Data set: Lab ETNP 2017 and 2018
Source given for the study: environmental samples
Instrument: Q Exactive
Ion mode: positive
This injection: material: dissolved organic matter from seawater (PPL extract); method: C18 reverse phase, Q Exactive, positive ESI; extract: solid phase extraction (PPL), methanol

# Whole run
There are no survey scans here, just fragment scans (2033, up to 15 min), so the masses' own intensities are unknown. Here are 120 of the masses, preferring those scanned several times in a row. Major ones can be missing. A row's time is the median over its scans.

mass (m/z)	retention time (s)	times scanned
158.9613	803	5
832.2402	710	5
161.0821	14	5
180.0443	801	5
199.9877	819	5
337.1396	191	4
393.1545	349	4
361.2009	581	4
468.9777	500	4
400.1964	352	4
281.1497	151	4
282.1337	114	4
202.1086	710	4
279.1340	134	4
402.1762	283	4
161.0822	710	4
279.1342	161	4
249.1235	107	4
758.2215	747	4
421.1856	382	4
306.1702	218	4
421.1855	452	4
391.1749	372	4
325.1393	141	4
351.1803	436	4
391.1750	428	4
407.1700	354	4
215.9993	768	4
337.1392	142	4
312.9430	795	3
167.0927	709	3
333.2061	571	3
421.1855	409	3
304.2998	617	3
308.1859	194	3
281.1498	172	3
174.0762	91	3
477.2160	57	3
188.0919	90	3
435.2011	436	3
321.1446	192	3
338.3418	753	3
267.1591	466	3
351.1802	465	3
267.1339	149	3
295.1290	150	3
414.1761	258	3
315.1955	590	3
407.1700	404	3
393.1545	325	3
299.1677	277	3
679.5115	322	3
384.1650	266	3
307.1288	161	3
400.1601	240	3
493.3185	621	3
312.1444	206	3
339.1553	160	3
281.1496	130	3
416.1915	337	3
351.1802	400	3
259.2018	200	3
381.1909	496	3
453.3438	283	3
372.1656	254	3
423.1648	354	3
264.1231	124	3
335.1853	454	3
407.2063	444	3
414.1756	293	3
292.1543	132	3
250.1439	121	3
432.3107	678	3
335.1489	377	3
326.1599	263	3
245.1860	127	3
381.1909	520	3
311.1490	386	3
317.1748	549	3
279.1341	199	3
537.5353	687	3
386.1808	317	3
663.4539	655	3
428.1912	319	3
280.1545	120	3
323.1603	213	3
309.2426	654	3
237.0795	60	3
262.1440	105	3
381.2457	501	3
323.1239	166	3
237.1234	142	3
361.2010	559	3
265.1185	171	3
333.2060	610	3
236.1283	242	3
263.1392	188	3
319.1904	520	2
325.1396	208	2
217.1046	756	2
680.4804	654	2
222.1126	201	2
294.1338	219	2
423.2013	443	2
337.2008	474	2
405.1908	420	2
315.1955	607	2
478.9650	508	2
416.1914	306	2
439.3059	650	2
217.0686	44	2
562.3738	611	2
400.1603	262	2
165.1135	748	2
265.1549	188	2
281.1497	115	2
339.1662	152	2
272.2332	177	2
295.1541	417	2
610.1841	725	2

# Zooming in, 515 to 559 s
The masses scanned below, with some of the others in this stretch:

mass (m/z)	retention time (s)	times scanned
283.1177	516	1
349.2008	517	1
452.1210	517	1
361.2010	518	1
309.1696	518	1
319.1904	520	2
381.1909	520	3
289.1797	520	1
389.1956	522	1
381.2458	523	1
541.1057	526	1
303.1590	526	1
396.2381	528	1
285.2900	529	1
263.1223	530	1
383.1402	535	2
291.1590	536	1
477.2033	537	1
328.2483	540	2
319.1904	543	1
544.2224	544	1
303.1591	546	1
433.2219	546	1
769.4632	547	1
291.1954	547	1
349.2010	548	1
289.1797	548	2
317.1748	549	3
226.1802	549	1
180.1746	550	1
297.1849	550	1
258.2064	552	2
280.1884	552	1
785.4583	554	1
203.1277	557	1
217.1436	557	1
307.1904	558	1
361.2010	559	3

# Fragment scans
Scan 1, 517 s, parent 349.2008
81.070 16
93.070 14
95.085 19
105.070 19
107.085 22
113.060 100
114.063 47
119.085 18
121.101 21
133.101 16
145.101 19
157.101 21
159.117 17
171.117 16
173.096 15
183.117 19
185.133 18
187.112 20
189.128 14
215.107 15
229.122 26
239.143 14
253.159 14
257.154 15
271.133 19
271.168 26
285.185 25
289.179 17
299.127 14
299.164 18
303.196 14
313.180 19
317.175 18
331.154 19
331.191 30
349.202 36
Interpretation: Ion C20H29O5+, likely [M+H]+ of C20H28O5; structure open. (p = 0.85).
Peaks:
81.070 C6H9+
93.070 C7H9+
95.085 C7H11+
105.070 C8H9+
107.085 C8H11+
113.060 C6H9O2+
119.085 C9H11+
121.101 C9H13+
133.101 C10H13+
145.101 C11H13+
157.101 C12H13+
159.117 C12H15+
171.117 C13H15+
173.096 C12H13O+
183.117 C14H15+
185.133 C14H17+
187.112 C13H15O+
189.128 C13H17O+
215.107 C14H15O2+
229.122 C15H17O2+
239.143 C17H19O+
253.159 C18H21O+
257.154 C17H21O2+ (C3H8O3 lost)
271.133 C17H19O3+
285.185 C19H25O2+ (CH2O2 + H2O lost)
289.179 C18H25O3+ (C2H4O2 lost)
299.164 C19H23O3+
303.196 C19H27O3+ (CH2O2 lost)
313.180 C20H25O3+ (2 H2O lost)
317.175 C19H25O4+ (CH4O lost)
331.191 C20H27O4+ (H2O lost)
349.202 precursor

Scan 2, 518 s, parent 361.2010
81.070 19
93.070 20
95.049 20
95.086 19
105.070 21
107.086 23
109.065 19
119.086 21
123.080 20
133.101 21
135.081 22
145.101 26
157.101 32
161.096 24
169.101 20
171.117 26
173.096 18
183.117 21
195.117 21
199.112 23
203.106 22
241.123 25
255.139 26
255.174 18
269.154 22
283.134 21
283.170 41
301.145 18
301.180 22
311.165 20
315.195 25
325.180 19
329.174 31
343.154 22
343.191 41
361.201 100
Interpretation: Composition C21H29O5+; not identified further. (p = 1.00).
Peaks:
81.070 C6H9+
93.070 C7H9+
95.049 C6H7O+
95.086 C7H11+
105.070 C8H9+
107.086 C8H11+
109.065 C7H9O+
119.086 C9H11+
123.080 C8H11O+
133.101 C10H13+
135.081 C9H11O+
145.101 C11H13+
157.101 C12H13+
161.096 C11H13O+
169.101 C13H13+
171.117 C13H15+
173.096 C12H13O+
183.117 C14H15+
195.117 C15H15+
199.112 C14H15O+
203.106 C13H15O2+
241.123 C16H17O2+
255.139 C17H19O2+
255.174 C18H23O+
269.154 C18H21O2+ (C3H8O3 lost)
283.170 C19H23O2+ (C2H6O3 lost)
301.180 C19H25O3+ (C2H4O2 lost)
311.165 C20H23O3+
315.195 C20H27O3+ (CH2O2 lost)
325.180 C21H25O3+ (2 H2O lost)
329.174 C20H25O4+ (CH4O lost)
343.191 C21H27O4+ (H2O lost)
361.201 precursor

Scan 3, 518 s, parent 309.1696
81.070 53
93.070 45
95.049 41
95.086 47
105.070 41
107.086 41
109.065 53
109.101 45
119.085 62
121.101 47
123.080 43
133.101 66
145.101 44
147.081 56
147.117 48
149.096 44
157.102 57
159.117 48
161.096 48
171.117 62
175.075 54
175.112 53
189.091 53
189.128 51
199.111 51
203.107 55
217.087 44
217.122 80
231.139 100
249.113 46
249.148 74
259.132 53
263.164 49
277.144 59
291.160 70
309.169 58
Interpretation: Composition C17H25O5+; not identified further. (p = 0.91).
Peaks:
81.070 C6H9+
93.070 C7H9+
95.049 C6H7O+
95.086 C7H11+
105.070 C8H9+
107.086 C8H11+
109.065 C7H9O+
109.101 C8H13+
119.085 C9H11+
121.101 C9H13+
123.080 C8H11O+
133.101 C10H13+
145.101 C11H13+
147.081 C10H11O+
147.117 C11H15+
149.096 C10H13O+
157.102 C12H13+
159.117 C12H15+
161.096 C11H13O+
171.117 C13H15+
175.075 C11H11O2+
175.112 C12H15O+
189.091 C12H13O2+
189.128 C13H17O+
199.111 C14H15O+
203.107 C13H15O2+
217.122 C14H17O2+ (C3H8O3 lost)
231.139 C15H19O2+ (C2H6O3 lost)
249.113 C14H17O4+ (C3H8O lost)
249.148 C15H21O3+ (C2H4O2 lost)
259.132 C16H19O3+
263.164 C16H23O3+ (CH2O2 lost)
277.144 C16H21O4+ (CH4O lost)
291.160 C17H23O4+ (H2O lost)
309.169 precursor

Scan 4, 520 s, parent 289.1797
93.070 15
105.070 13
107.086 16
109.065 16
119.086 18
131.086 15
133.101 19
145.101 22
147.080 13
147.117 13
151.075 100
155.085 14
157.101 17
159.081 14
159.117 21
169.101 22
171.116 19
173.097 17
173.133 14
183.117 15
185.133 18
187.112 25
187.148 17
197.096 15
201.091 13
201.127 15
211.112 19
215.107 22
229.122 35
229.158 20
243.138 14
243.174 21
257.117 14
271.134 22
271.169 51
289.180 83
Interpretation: Composition C18H25O3+; not identified further. (p = 1.00).
Peaks:
93.070 C7H9+
105.070 C8H9+
107.086 C8H11+
109.065 C7H9O+
119.086 C9H11+
131.086 C10H11+
133.101 C10H13+
145.101 C11H13+
147.080 C10H11O+
147.117 C11H15+
151.075 C9H11O2+
155.085 C12H11+
157.101 C12H13+
159.081 C11H11O+
159.117 C12H15+
169.101 C13H13+
171.116 C13H15+
173.097 C12H13O+
173.133 C13H17+
183.117 C14H15+
185.133 C14H17+
187.112 C13H15O+
187.148 C14H19+
201.091 C13H13O2+ (C5H12O lost)
201.127 C14H17O+ (C4H8O2 lost)
211.112 C15H15O+
215.107 C14H15O2+ (C4H10O lost)
229.122 C15H17O2+ (C3H8O lost)
229.158 C16H21O+ (C2H4O2 lost)
243.138 C16H19O2+ (C2H6O lost)
243.174 C17H23O+ (CH2O2 lost)
271.169 C18H23O2+ (H2O lost)
289.180 precursor

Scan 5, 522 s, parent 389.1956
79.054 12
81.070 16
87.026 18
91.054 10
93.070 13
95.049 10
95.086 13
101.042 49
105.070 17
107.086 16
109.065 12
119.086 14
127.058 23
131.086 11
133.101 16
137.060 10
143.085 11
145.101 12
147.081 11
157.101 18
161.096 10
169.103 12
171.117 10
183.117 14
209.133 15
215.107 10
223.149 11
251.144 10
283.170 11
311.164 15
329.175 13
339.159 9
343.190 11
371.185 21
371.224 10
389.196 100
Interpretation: Composition C22H29O6+; not identified further. (p = 1.00).
Peaks:
79.054 C6H7+
81.070 C6H9+
91.054 C7H7+
93.070 C7H9+
95.049 C6H7O+
95.086 C7H11+
105.070 C8H9+
107.086 C8H11+
109.065 C7H9O+
119.086 C9H11+
131.086 C10H11+
133.101 C10H13+
137.060 C8H9O2+
143.085 C11H11+
145.101 C11H13+
147.081 C10H11O+
157.101 C12H13+
161.096 C11H13O+
171.117 C13H15+
183.117 C14H15+
209.133 C16H17+
215.107 C14H15O2+
223.149 C17H19+
251.144 C18H19O+
283.170 C19H23O2+
311.164 C20H23O3+ (C2H6O3 lost)
329.175 C20H25O4+ (C2H4O2 lost)
339.159 C21H23O4+
343.190 C21H27O4+ (CH2O2 lost)
371.185 C22H27O5+ (H2O lost)
389.196 precursor

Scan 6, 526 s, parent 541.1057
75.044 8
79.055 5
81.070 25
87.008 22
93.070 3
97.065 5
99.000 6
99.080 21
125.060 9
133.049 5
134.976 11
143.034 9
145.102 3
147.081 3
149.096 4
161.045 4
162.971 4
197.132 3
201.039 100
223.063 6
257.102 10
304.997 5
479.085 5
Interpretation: Small ions: 143.034 C6H7O4+, 125.060 C7H9O2+, 99.080 C6H11O+, 87.008 C3H3O3+, 81.070 C6H9+, 79.055 C6H7+, 75.044 C3H7O2+.

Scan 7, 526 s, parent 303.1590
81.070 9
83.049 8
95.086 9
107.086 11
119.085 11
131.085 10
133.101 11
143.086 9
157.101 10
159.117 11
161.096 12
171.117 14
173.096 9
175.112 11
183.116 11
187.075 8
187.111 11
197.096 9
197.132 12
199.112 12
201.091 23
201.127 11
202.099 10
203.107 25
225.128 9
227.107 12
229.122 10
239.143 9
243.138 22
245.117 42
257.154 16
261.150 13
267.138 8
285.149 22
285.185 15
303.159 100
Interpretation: Composition C18H23O4+; not identified further. (p = 1.00).
Peaks:
81.070 C6H9+
83.049 C5H7O+
95.086 C7H11+
107.086 C8H11+
119.085 C9H11+
131.085 C10H11+
133.101 C10H13+
143.086 C11H11+
157.101 C12H13+
159.117 C12H15+
161.096 C11H13O+
171.117 C13H15+
173.096 C12H13O+
175.112 C12H15O+
183.116 C14H15+
187.075 C12H11O2+
187.111 C13H15O+
197.096 C14H13O+
197.132 C15H17+
199.112 C14H15O+
201.091 C13H13O2+
201.127 C14H17O+
202.099 C13H14O2+•
203.107 C13H15O2+
225.128 C16H17O+ (C2H6O3 lost)
227.107 C15H15O2+ (C3H8O2 lost)
229.122 C15H17O2+ (C3H6O2 lost)
239.143 C17H19O+ (CH2O2 + H2O lost)
243.138 C16H19O2+ (C2H4O2 lost)
245.117 C15H17O3+ (C3H6O lost)
257.154 C17H21O2+ (CH2O2 lost)
261.150 C16H21O3+ (C2H2O lost)
267.138 C18H19O2+ (2 H2O lost)
285.149 C18H21O3+ (H2O lost)
303.159 precursor

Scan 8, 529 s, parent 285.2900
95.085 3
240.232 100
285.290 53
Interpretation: [M+H]+ of C17H36N2O; probably N-[3-(Dimethylamino)propyl]dodecanamide, CCCCCCCCCCCC(=O)NCCCN(C)C or a near isomer. (p = 0.73).
Peaks:
240.232 C15H30NO+ (C2H7N lost)
285.290 precursor

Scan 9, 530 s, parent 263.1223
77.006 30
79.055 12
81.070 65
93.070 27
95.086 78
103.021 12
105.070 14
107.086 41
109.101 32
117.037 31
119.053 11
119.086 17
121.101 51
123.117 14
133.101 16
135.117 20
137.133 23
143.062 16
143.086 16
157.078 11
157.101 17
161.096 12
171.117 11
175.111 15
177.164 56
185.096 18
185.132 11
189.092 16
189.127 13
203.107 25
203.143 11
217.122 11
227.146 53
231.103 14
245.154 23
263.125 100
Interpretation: Precursor loses HCl to 227.146. Small ions: 171.117 C13H15+, 161.096 C11H13O+, 157.101 C12H13+, 143.086 C11H11+, 137.133 C10H17+, 135.117 C10H15+, 133.101 C10H13+, 123.117 C9H15+, 121.101 C9H13+, 119.086 C9H11+, 109.101 C8H13+, 107.086 C8H11+, 105.070 C8H9+, 95.086 C7H11+, 93.070 C7H9+, 81.070 C6H9+, 79.055 C6H7+.

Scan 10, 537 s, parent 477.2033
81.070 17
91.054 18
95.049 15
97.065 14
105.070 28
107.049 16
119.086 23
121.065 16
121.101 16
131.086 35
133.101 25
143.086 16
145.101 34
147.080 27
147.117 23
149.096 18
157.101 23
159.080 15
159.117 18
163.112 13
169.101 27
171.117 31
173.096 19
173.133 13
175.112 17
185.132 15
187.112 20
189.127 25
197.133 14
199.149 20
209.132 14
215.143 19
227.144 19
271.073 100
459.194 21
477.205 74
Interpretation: Ranked ion formulas (unconfirmed): C25H34O7P+, score 0.80. Top candidate: [M+H]+ of C25H33O7P. Assuming C25H34O7P+: fragment formulas: 459.194 C25H32O6P+, 271.073 C12H16O5P+, 227.144 C16H19O+, 215.143 C15H19O+, 209.132 C16H17+, 199.149 C15H19+, 197.133 C15H17+, 189.127 C13H17O+, 187.112 C13H15O+, 185.132 C14H17+, 175.112 C12H15O+, 173.133 C13H17+, 173.096 C12H13O+, 171.117 C13H15+, 169.101 C13H13+, 163.112 C11H15O+, 159.117 C12H15+, 159.080 C11H11O+, 157.101 C12H13+, 149.096 C10H13O+, 147.117 C11H15+, 147.080 C10H11O+, 145.101 C11H13+, 143.086 C11H11+, 133.101 C10H13+, 131.086 C10H11+, 121.101 C9H13+, 121.065 C8H9O+, 119.086 C9H11+, 107.049 C7H7O+, 105.070 C8H9+, 97.065 C6H9O+, 95.049 C6H7O+, 91.054 C7H7+, 81.070 C6H9+. Precursor loses H2O to 459.194.

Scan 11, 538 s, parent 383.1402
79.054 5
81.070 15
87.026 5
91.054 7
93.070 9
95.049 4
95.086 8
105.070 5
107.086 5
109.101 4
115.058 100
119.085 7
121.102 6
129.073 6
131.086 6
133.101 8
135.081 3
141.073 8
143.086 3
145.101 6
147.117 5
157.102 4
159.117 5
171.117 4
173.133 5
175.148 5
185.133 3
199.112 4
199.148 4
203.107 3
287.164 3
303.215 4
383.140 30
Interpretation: Ranked ion formulas (unconfirmed): C19H22F3N2OS+, score 0.12. Small ions: 173.133 C13H17+, 159.117 C12H15+, 145.101 C11H13+, 133.101 C10H13+, 131.086 C10H11+, 121.102 C9H13+, 119.085 C9H11+, 107.086 C8H11+, 105.070 C8H9+, 95.086 C7H11+, 93.070 C7H9+, 91.054 C7H7+, 81.070 C6H9+, 79.054 C6H7+.

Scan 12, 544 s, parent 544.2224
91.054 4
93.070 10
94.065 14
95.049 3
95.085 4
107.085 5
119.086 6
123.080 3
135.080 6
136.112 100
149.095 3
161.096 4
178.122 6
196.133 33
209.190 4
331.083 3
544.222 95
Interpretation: Ranked ion formulas (unconfirmed): C21H38NO15+, score 0.22. Small ions: 136.112 C9H14N+, 135.080 C9H11O+, 119.086 C9H11+, 94.065 C6H8N+, 93.070 C7H9+.

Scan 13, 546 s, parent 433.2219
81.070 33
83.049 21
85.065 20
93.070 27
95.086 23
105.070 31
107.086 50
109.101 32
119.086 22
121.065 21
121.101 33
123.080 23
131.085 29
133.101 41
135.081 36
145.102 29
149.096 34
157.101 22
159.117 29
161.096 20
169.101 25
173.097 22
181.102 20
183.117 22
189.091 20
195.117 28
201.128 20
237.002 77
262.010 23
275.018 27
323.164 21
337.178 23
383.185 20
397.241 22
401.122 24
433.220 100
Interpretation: Tentative composition C24H33O7+. (p = 0.81).
Peaks:
81.070 C6H9+
83.049 C5H7O+
85.065 C5H9O+
93.070 C7H9+
95.086 C7H11+
105.070 C8H9+
107.086 C8H11+
109.101 C8H13+
119.086 C9H11+
121.065 C8H9O+
121.101 C9H13+
123.080 C8H11O+
131.085 C10H11+
133.101 C10H13+
135.081 C9H11O+
145.102 C11H13+
149.096 C10H13O+
157.101 C12H13+
159.117 C12H15+
161.096 C11H13O+
169.101 C13H13+
173.097 C12H13O+
181.102 C14H13+
183.117 C14H15+
189.091 C12H13O2+
195.117 C15H15+
201.128 C14H17O+
323.164 C21H23O3+
383.185 C23H27O5+
433.220 precursor

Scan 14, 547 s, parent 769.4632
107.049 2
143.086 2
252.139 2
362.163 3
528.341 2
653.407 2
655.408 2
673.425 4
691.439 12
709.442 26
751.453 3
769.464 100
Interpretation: Precursor loses H2O to 751.453, C2H4O2 to 709.442. Small ions: 143.086 C11H11+.

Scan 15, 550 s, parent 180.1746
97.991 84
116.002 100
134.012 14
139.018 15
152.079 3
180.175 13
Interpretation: Composition C12H22N+; not identified further. This scan alone may not settle the call. Some main peaks are unassigned, so the spectrum may be mixed.

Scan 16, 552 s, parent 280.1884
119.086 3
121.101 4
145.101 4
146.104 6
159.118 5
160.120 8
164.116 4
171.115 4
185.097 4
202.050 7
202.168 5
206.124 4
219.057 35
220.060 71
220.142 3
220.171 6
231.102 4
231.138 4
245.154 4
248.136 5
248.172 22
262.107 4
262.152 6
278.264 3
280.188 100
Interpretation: Composition C14H27NNaO3+; not identified further. This ion alone may not settle the call.

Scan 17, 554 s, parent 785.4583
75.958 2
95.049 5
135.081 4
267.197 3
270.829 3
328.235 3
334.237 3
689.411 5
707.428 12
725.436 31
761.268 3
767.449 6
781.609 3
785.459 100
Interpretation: Precursor loses H2O to 767.449. Small ions: 135.081 C9H11O+, 95.049 C6H7O+.

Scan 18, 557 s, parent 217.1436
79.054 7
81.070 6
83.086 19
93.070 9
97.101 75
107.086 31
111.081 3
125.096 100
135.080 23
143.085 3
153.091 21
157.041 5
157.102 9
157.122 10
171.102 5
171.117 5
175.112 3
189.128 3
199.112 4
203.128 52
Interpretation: Likely Dimethyl azelate, COC(=O)CCCCCCCC(=O)OC (C11H20O4, [M+H]+). (p = 0.71). Likely class: Fatty Acyls.
Candidates for C11H20O4 [M+H]+, with the chance of each:
0.71 Dimethyl azelate, COC(=O)CCCCCCCC(=O)OC
0.04 10-Methoxy-10-oxodecanoic acid, COC(=O)CCCCCCCCC(=O)O
0.25 none of these
Peaks:
79.054 C6H7+
81.070 C6H9+
83.086 C6H11+
93.070 C7H9+
97.101 C7H13+
107.086 C8H11+
125.096 C8H13O+ (C3H8O3 lost)
135.080 C9H11O+
153.091 C9H13O2+
157.122 C9H17O2+ (C2H4O2 lost)
171.102 C9H15O3+ (C2H6O lost)
203.128 C10H19O4+ (CH2 lost)

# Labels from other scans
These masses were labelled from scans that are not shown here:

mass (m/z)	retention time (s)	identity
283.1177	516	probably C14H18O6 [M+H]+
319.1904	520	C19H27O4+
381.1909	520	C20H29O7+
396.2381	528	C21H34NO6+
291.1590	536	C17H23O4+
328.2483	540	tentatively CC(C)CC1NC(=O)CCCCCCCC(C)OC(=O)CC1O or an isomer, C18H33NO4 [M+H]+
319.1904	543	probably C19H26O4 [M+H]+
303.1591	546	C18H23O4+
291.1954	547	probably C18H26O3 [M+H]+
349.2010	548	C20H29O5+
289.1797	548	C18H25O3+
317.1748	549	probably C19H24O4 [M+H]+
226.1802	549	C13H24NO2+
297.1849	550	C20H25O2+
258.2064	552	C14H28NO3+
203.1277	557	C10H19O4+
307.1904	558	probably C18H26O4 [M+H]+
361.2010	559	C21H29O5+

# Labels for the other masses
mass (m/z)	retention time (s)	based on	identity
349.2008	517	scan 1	probably C20H28O5 [M+H]+
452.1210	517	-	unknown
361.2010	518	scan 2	C21H29O5+
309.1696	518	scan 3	C17H25O5+
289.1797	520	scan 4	C18H25O3+
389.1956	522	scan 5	C22H29O6+
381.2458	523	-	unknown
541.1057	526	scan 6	unknown
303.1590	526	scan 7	C18H23O4+
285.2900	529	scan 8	likely N-[3-(Dimethylamino)propyl]dodecanamide or an isomer, C17H36N2O [M+H]+, usually a lab contaminant
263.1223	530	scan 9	unknown
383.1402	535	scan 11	unknown
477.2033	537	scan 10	unknown
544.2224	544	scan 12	unknown
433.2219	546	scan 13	tentatively C24H33O7+
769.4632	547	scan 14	unknown
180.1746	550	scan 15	probably C12H22N+ (the spectrum may be mixed)
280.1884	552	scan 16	probably C14H27NNaO3+
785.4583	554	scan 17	unknown
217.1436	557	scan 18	likely Dimethyl azelate, C11H20O4 [M+H]+